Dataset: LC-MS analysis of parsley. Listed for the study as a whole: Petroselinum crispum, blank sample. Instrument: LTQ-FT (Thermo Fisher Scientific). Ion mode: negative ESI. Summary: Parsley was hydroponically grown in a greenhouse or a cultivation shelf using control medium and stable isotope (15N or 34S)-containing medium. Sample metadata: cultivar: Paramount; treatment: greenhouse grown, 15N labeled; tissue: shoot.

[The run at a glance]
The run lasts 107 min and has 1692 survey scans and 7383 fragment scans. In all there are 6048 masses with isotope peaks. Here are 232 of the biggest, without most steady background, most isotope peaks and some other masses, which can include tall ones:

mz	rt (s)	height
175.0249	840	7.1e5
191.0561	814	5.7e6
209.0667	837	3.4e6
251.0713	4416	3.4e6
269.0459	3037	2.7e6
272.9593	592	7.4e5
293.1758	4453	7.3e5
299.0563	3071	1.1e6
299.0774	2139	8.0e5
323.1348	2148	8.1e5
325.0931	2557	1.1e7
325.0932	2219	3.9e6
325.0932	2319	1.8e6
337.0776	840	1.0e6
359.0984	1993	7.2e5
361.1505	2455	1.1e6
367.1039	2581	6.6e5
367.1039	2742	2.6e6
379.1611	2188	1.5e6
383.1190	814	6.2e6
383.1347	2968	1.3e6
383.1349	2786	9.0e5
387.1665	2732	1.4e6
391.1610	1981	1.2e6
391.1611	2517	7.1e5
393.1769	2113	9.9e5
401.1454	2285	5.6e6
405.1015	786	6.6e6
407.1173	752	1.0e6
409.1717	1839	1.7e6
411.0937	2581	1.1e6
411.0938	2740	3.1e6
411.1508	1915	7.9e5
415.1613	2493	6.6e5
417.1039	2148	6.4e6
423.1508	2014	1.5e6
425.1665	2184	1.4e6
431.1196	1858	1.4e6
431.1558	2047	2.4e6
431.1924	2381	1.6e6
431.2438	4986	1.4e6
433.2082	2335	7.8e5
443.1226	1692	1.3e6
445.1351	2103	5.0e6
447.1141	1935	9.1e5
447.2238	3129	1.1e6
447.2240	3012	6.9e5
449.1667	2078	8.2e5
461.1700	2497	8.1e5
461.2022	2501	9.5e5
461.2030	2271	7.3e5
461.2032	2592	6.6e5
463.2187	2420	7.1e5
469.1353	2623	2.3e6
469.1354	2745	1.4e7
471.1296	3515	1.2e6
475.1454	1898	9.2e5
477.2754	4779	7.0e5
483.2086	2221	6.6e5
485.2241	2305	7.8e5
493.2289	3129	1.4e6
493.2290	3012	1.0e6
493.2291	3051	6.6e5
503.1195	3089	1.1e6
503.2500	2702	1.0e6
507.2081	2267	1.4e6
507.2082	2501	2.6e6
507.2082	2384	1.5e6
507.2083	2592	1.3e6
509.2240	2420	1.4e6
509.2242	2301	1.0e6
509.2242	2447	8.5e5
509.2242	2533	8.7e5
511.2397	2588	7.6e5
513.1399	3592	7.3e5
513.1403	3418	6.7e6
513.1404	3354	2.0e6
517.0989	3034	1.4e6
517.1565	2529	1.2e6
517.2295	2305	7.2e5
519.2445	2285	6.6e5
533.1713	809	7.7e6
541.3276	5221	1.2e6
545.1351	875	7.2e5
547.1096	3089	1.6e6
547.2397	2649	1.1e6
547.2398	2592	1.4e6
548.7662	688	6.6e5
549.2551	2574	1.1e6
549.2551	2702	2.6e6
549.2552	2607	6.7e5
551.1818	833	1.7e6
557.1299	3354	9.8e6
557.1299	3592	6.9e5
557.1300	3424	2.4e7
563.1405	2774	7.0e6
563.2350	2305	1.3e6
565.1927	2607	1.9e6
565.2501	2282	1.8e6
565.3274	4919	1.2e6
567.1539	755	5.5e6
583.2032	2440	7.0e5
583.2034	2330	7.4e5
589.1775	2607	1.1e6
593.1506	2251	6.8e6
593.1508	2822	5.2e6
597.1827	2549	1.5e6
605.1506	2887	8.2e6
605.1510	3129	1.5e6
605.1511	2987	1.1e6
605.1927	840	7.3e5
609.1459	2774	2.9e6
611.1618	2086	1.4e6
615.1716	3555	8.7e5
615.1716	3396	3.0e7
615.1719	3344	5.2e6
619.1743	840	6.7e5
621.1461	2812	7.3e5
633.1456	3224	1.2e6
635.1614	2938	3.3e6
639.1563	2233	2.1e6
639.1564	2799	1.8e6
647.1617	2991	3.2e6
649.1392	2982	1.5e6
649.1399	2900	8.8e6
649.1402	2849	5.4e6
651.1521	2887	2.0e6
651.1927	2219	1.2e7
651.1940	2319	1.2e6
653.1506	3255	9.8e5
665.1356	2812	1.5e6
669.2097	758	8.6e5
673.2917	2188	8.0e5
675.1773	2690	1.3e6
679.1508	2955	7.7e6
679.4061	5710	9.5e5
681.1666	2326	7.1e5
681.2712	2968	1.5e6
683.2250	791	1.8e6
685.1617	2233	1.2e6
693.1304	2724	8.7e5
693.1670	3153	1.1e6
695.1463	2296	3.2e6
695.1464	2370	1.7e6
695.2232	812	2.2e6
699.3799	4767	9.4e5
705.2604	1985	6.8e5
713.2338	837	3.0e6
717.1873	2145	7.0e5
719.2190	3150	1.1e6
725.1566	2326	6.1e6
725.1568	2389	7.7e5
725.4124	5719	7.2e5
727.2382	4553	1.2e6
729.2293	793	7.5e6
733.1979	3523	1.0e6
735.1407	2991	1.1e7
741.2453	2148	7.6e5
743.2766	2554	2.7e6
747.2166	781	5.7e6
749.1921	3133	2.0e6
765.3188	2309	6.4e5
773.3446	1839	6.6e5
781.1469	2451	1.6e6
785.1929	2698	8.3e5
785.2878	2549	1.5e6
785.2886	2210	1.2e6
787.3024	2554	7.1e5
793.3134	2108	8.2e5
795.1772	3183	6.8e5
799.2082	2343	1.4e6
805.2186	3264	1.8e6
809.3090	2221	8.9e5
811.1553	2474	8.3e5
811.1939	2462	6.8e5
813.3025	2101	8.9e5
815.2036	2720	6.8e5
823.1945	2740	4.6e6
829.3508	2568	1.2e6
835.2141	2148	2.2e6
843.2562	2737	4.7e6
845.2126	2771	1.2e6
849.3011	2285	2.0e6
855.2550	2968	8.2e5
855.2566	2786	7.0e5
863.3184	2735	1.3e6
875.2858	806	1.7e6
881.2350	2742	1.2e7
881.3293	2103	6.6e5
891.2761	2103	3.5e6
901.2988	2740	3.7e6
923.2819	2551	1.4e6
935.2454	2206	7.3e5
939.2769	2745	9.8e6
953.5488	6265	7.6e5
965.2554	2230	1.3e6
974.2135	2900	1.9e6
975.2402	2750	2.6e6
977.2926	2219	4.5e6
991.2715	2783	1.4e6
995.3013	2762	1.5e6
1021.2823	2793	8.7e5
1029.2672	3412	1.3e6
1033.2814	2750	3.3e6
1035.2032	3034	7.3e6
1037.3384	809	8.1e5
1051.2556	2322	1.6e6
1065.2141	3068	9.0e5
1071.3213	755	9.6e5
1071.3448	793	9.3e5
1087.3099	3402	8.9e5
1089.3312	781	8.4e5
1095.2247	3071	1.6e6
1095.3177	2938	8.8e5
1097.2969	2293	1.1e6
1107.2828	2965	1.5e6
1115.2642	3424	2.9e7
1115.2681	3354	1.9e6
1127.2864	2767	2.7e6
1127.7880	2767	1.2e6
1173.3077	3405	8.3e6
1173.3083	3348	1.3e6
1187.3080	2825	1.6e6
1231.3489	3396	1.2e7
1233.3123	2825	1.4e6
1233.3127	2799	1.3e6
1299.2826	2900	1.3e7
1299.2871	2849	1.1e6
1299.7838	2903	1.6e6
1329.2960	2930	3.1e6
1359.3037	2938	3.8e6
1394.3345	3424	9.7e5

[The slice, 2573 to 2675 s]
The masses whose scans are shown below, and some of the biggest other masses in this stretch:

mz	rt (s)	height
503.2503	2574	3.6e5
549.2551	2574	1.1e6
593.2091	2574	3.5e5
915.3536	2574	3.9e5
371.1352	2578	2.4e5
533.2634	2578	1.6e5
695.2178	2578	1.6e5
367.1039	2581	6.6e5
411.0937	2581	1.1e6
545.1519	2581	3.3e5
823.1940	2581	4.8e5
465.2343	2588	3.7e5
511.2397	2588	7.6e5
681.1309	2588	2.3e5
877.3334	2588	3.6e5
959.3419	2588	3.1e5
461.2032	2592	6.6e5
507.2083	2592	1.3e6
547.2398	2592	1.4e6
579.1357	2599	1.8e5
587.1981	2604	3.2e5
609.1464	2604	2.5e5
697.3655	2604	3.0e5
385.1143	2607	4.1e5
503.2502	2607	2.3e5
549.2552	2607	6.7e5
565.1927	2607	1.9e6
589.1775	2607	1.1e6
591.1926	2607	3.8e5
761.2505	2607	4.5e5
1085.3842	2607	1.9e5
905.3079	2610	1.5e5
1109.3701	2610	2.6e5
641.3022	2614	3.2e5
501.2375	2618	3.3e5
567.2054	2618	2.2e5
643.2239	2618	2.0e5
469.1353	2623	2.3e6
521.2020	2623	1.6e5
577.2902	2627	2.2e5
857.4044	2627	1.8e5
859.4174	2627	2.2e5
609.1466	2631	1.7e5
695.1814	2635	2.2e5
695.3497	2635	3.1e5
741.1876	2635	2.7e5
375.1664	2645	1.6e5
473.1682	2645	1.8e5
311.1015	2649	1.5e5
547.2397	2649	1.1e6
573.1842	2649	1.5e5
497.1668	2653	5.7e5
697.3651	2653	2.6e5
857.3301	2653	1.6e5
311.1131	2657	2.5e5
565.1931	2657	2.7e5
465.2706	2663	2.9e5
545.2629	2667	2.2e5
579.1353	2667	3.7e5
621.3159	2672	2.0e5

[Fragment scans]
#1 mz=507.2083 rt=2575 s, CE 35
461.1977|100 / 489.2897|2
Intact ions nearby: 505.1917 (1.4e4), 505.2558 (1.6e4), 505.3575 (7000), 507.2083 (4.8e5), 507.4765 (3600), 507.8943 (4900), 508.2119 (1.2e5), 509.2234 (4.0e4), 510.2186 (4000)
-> Composition C22H35O13-; not identified further. A better scan would help confirm this.

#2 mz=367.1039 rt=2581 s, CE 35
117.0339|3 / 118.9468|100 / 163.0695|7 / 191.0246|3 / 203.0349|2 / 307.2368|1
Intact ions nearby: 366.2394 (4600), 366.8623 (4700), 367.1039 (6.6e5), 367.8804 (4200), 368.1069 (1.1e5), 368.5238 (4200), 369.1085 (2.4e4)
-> Ranked ion formulas (unconfirmed): C20H22Cl2FO-, score 0.26.

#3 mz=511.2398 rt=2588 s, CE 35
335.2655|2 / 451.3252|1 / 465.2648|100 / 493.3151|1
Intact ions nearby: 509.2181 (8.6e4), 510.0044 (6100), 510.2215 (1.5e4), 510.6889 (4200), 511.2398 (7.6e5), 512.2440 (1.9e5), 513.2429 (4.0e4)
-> Ion formula probably C22H39O13-. This ion alone may not settle the call. Much of the strong signal is not assigned to this ion.

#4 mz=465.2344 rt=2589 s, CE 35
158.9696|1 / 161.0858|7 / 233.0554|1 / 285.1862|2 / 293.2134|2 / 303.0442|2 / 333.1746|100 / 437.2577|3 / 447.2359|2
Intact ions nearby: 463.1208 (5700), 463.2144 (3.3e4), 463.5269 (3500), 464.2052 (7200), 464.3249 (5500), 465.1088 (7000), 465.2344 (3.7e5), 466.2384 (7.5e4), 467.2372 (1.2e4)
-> Ion formula probably C21H37O11-. A better scan would help confirm this.

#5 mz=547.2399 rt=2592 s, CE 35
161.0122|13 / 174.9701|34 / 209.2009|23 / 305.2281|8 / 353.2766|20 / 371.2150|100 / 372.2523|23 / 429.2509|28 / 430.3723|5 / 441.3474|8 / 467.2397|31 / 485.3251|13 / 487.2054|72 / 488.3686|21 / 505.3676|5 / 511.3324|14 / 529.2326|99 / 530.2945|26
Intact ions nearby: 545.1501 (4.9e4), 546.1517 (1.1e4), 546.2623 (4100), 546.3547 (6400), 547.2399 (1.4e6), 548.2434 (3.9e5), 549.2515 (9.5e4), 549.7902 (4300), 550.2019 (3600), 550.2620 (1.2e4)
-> Ion formula probably C25H39O13-. A better scan would help confirm this. Much of the strong signal is not assigned to this ion.

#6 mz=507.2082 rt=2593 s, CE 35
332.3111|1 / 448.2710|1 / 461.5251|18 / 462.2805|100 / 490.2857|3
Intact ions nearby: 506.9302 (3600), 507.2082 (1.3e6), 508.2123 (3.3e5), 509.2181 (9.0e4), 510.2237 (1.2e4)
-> Ion formula probably C22H35O13-. A better scan would help confirm this. Much of the strong signal is not assigned to this ion.

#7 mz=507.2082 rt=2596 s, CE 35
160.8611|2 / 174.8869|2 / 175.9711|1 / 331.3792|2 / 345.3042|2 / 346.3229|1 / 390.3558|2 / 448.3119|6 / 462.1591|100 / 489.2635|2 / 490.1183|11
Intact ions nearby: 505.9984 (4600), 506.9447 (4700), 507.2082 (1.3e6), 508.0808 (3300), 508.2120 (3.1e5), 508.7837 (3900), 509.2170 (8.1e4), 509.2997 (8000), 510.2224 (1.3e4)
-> Ion formula probably C22H35O13-. A better scan would help confirm this. Much of the strong signal is not assigned to this ion.

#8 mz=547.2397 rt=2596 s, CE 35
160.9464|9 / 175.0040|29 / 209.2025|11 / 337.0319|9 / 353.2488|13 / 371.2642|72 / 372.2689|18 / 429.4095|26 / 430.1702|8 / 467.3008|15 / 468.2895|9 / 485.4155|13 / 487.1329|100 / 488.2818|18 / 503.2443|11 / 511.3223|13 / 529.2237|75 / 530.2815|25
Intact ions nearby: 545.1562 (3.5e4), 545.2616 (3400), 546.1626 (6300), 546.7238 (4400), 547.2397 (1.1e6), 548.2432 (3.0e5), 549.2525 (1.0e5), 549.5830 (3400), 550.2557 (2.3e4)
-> Ion formula probably C25H39O13-. A better scan would help confirm this. Much of the strong signal is not assigned to this ion.

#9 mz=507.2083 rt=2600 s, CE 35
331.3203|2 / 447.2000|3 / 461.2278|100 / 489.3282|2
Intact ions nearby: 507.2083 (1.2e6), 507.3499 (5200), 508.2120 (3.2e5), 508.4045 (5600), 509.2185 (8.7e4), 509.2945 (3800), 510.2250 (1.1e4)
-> Ion formula probably C22H35O13-. A better scan would help confirm this. Much of the strong signal is not assigned to this ion.

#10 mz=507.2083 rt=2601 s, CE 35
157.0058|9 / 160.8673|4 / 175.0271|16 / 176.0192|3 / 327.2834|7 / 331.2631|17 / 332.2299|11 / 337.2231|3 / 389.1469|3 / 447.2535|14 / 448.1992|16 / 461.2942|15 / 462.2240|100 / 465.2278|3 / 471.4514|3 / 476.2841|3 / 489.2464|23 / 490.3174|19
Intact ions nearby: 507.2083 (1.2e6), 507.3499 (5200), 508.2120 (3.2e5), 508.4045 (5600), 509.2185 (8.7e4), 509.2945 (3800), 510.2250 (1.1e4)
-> Ion formula probably C22H35O13-. Much of the strong signal is not assigned to this ion.

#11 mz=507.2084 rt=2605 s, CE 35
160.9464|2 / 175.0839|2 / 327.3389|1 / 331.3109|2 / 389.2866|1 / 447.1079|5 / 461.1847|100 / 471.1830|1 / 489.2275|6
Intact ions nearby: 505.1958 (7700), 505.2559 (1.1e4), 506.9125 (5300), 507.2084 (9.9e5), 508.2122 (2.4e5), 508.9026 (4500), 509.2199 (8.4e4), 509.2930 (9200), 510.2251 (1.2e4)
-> Ion formula probably C22H35O13-. A better scan would help confirm this. Much of the strong signal is not assigned to this ion.

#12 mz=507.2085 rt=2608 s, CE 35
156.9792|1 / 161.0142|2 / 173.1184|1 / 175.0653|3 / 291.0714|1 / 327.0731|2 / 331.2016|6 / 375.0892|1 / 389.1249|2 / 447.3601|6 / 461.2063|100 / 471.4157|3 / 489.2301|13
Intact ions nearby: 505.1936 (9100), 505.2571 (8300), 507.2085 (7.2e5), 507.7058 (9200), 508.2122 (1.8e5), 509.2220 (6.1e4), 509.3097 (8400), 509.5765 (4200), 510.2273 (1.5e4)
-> Ion formula probably C22H35O13-. A better scan would help confirm this.

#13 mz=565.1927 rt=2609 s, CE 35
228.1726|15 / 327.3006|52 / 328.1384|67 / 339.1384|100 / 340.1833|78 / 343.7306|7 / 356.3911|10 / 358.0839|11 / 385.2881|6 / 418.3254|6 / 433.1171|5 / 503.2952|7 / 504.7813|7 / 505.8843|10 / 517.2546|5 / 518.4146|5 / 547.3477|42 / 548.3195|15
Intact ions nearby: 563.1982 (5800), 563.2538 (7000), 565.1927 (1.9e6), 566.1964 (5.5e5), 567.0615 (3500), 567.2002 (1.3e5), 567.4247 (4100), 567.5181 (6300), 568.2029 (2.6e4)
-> Ion formula probably C27H33O13-.
Annotated peaks: 339.1384: C24H19O2- | 340.1833: C25H24O-•

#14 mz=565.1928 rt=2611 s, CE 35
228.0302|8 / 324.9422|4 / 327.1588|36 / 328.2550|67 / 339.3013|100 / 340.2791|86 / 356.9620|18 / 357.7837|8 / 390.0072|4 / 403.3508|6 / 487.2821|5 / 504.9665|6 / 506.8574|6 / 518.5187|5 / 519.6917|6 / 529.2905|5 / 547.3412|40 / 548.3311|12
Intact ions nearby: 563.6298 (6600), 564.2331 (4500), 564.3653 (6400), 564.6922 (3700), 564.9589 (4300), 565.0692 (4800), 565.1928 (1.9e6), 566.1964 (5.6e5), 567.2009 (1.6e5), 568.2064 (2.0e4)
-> Ion formula probably C27H33O13-. Much of the strong signal is not assigned to this ion.

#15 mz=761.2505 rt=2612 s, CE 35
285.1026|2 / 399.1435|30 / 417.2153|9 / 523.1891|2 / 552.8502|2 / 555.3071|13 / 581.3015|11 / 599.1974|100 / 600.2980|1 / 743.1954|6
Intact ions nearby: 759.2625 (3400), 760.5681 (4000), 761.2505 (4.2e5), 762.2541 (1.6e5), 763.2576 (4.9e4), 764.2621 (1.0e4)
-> Composition C33H45O20-; not identified further.
Annotated peaks: 399.1435: C22H23O7- | 599.1974: C27H35O15-

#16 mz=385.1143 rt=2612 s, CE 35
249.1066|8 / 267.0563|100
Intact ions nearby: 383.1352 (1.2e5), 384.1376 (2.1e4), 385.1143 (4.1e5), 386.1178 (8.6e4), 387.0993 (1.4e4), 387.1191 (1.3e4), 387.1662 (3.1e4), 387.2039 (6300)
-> Ion formula probably C17H21O10-. A better scan would help confirm this. Much of the strong signal is not assigned to this ion.

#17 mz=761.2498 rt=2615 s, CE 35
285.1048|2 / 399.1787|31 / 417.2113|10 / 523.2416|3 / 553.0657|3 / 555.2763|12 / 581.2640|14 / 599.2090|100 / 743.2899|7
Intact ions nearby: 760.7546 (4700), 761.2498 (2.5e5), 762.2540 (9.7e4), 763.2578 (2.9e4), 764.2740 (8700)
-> Composition C33H45O20-; not identified further. A better scan would help confirm this.

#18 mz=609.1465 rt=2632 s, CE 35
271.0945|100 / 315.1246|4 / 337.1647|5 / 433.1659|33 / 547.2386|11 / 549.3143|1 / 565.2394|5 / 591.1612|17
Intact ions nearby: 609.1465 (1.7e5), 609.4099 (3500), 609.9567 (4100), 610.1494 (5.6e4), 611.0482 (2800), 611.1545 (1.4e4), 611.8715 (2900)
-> Ion formula probably C27H29O16-. Much of the strong signal is not assigned to this ion.

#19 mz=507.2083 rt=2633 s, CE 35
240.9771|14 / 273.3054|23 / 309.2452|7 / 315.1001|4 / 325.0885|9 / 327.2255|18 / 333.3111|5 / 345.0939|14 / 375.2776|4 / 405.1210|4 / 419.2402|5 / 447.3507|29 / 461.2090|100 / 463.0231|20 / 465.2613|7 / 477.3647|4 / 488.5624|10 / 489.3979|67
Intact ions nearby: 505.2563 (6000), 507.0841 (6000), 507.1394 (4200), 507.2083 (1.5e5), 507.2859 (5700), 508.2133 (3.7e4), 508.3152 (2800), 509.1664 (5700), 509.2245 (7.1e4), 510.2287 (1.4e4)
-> Ion formula probably C22H35O13-. Much of the strong signal is not assigned to this ion.

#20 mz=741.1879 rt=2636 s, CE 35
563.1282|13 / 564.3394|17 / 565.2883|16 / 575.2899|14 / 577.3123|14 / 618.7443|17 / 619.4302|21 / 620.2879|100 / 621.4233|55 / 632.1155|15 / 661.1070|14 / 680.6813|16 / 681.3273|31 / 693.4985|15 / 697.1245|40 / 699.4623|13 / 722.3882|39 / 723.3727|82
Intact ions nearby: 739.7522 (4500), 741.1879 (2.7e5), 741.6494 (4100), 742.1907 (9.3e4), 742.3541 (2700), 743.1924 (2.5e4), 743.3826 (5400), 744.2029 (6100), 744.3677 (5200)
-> Ion formula probably C32H37O20-. Much of the strong signal is not assigned to this ion.

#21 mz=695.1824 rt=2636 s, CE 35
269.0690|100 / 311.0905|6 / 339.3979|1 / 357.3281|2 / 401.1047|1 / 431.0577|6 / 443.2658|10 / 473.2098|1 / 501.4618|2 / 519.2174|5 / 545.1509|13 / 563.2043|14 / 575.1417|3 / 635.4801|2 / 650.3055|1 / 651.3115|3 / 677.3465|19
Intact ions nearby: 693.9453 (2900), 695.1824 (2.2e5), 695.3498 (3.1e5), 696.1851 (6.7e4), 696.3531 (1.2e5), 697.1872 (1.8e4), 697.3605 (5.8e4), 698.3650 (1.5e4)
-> Ion formula probably C31H35O18-. This ion alone may not settle the call. The spectrum may be mixed.

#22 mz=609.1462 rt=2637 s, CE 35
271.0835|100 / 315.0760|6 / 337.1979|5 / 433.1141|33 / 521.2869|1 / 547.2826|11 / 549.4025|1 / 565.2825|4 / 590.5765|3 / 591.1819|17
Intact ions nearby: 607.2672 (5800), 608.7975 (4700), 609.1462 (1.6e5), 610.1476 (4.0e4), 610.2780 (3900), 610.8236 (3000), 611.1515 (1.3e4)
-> Ion formula probably C27H29O16-.
Annotated peaks: 271.0835: C12H15O7- | 433.1141: C21H21O10-

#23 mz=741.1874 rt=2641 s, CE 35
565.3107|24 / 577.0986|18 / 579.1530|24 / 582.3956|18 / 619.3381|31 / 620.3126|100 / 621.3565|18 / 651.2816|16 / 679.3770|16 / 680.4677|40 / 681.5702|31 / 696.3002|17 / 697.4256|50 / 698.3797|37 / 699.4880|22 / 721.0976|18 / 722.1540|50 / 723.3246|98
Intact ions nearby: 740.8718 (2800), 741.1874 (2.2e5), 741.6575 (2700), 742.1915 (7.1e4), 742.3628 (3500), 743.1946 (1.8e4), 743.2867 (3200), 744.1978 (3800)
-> Ion formula probably C32H37O20-. Much of the strong signal is not assigned to this ion.

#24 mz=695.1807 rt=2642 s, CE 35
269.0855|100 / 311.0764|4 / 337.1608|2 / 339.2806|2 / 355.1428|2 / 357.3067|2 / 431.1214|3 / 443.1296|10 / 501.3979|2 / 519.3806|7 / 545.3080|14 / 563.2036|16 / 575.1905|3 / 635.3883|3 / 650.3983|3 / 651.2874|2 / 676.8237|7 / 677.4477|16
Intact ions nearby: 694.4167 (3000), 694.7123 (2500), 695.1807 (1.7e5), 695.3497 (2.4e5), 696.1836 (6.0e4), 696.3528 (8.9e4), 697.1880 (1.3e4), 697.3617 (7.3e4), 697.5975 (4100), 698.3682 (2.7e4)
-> Ion formula probably C31H35O18-. This ion alone may not settle the call. The spectrum may be mixed.

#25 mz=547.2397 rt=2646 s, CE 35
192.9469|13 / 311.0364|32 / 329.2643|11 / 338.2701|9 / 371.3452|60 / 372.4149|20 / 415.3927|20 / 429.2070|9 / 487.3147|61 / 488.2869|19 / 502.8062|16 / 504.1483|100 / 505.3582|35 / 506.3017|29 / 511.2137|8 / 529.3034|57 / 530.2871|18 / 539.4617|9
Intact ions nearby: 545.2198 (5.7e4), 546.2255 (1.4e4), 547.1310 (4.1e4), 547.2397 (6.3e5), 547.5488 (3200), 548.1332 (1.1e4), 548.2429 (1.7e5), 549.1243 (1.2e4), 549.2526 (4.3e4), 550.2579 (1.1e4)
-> Ion formula probably C25H39O13-. Much of the strong signal is not assigned to this ion.

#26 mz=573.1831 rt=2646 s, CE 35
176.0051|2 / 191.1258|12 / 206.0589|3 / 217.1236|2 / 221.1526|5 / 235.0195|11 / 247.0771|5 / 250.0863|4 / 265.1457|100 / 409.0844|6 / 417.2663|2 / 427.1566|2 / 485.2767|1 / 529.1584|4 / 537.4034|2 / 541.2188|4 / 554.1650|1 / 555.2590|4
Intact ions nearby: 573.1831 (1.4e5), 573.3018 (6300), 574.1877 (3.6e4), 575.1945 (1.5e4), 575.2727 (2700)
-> No confident match or formula.

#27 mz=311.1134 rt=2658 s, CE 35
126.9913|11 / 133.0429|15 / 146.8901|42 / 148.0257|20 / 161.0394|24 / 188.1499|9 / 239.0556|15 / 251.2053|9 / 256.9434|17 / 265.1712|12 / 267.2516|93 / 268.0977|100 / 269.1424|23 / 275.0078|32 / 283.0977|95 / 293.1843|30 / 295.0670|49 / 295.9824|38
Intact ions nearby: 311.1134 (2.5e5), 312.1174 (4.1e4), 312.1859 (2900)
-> Ion formula probably C15H19O7-. Much of the strong signal is not assigned to this ion.

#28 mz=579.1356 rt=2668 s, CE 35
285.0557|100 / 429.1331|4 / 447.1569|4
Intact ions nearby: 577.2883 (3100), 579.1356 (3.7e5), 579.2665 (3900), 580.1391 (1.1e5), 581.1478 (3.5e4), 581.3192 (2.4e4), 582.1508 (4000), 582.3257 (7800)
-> Ion formula probably C26H27O15-.

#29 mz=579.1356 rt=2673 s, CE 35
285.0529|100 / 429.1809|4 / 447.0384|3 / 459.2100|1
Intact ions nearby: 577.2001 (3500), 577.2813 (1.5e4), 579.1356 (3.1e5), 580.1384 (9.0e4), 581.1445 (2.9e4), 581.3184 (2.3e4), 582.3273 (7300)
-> Composition C26H27O15-; not identified further. A better scan would help confirm this.

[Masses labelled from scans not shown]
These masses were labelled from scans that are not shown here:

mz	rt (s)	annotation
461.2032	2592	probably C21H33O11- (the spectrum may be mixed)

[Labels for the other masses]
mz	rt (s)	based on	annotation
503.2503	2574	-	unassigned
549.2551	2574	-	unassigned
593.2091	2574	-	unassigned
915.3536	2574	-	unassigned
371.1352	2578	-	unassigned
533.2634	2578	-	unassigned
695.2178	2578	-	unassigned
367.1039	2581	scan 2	unassigned
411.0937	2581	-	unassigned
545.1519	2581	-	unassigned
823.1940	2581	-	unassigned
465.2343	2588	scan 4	tentatively C21H37O11-
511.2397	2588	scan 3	tentatively C22H39O13- (the spectrum may be mixed)
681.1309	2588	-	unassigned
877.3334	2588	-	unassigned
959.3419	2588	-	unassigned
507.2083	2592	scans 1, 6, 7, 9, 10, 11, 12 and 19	probably C22H35O13-
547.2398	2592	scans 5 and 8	tentatively C25H39O13- (the spectrum may be mixed)
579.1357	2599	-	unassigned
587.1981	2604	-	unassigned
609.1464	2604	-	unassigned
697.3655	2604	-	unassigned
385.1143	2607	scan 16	tentatively C17H21O10- (the spectrum may be mixed)
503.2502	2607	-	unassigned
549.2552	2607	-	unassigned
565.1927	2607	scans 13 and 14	tentatively C27H33O13-
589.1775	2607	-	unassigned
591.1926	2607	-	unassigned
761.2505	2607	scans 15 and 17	C33H45O20-
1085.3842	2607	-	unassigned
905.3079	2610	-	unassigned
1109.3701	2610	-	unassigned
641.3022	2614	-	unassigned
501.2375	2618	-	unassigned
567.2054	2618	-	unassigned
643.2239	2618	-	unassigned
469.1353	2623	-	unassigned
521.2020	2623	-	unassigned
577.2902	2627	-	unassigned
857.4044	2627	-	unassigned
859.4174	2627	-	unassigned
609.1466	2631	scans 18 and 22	tentatively C27H29O16- (the spectrum may be mixed)
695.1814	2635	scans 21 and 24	tentatively C31H35O18- (the spectrum may be mixed)
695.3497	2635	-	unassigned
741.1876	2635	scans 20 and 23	tentatively C32H37O20- (the spectrum may be mixed)
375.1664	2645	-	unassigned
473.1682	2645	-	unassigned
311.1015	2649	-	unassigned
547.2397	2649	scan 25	tentatively C25H39O13- (the spectrum may be mixed)
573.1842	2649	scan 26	unassigned
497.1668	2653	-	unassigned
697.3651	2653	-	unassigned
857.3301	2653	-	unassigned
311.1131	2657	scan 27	tentatively C15H19O7- (the spectrum may be mixed)
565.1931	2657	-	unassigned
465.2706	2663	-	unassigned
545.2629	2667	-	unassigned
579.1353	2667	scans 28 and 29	tentatively C26H27O15-
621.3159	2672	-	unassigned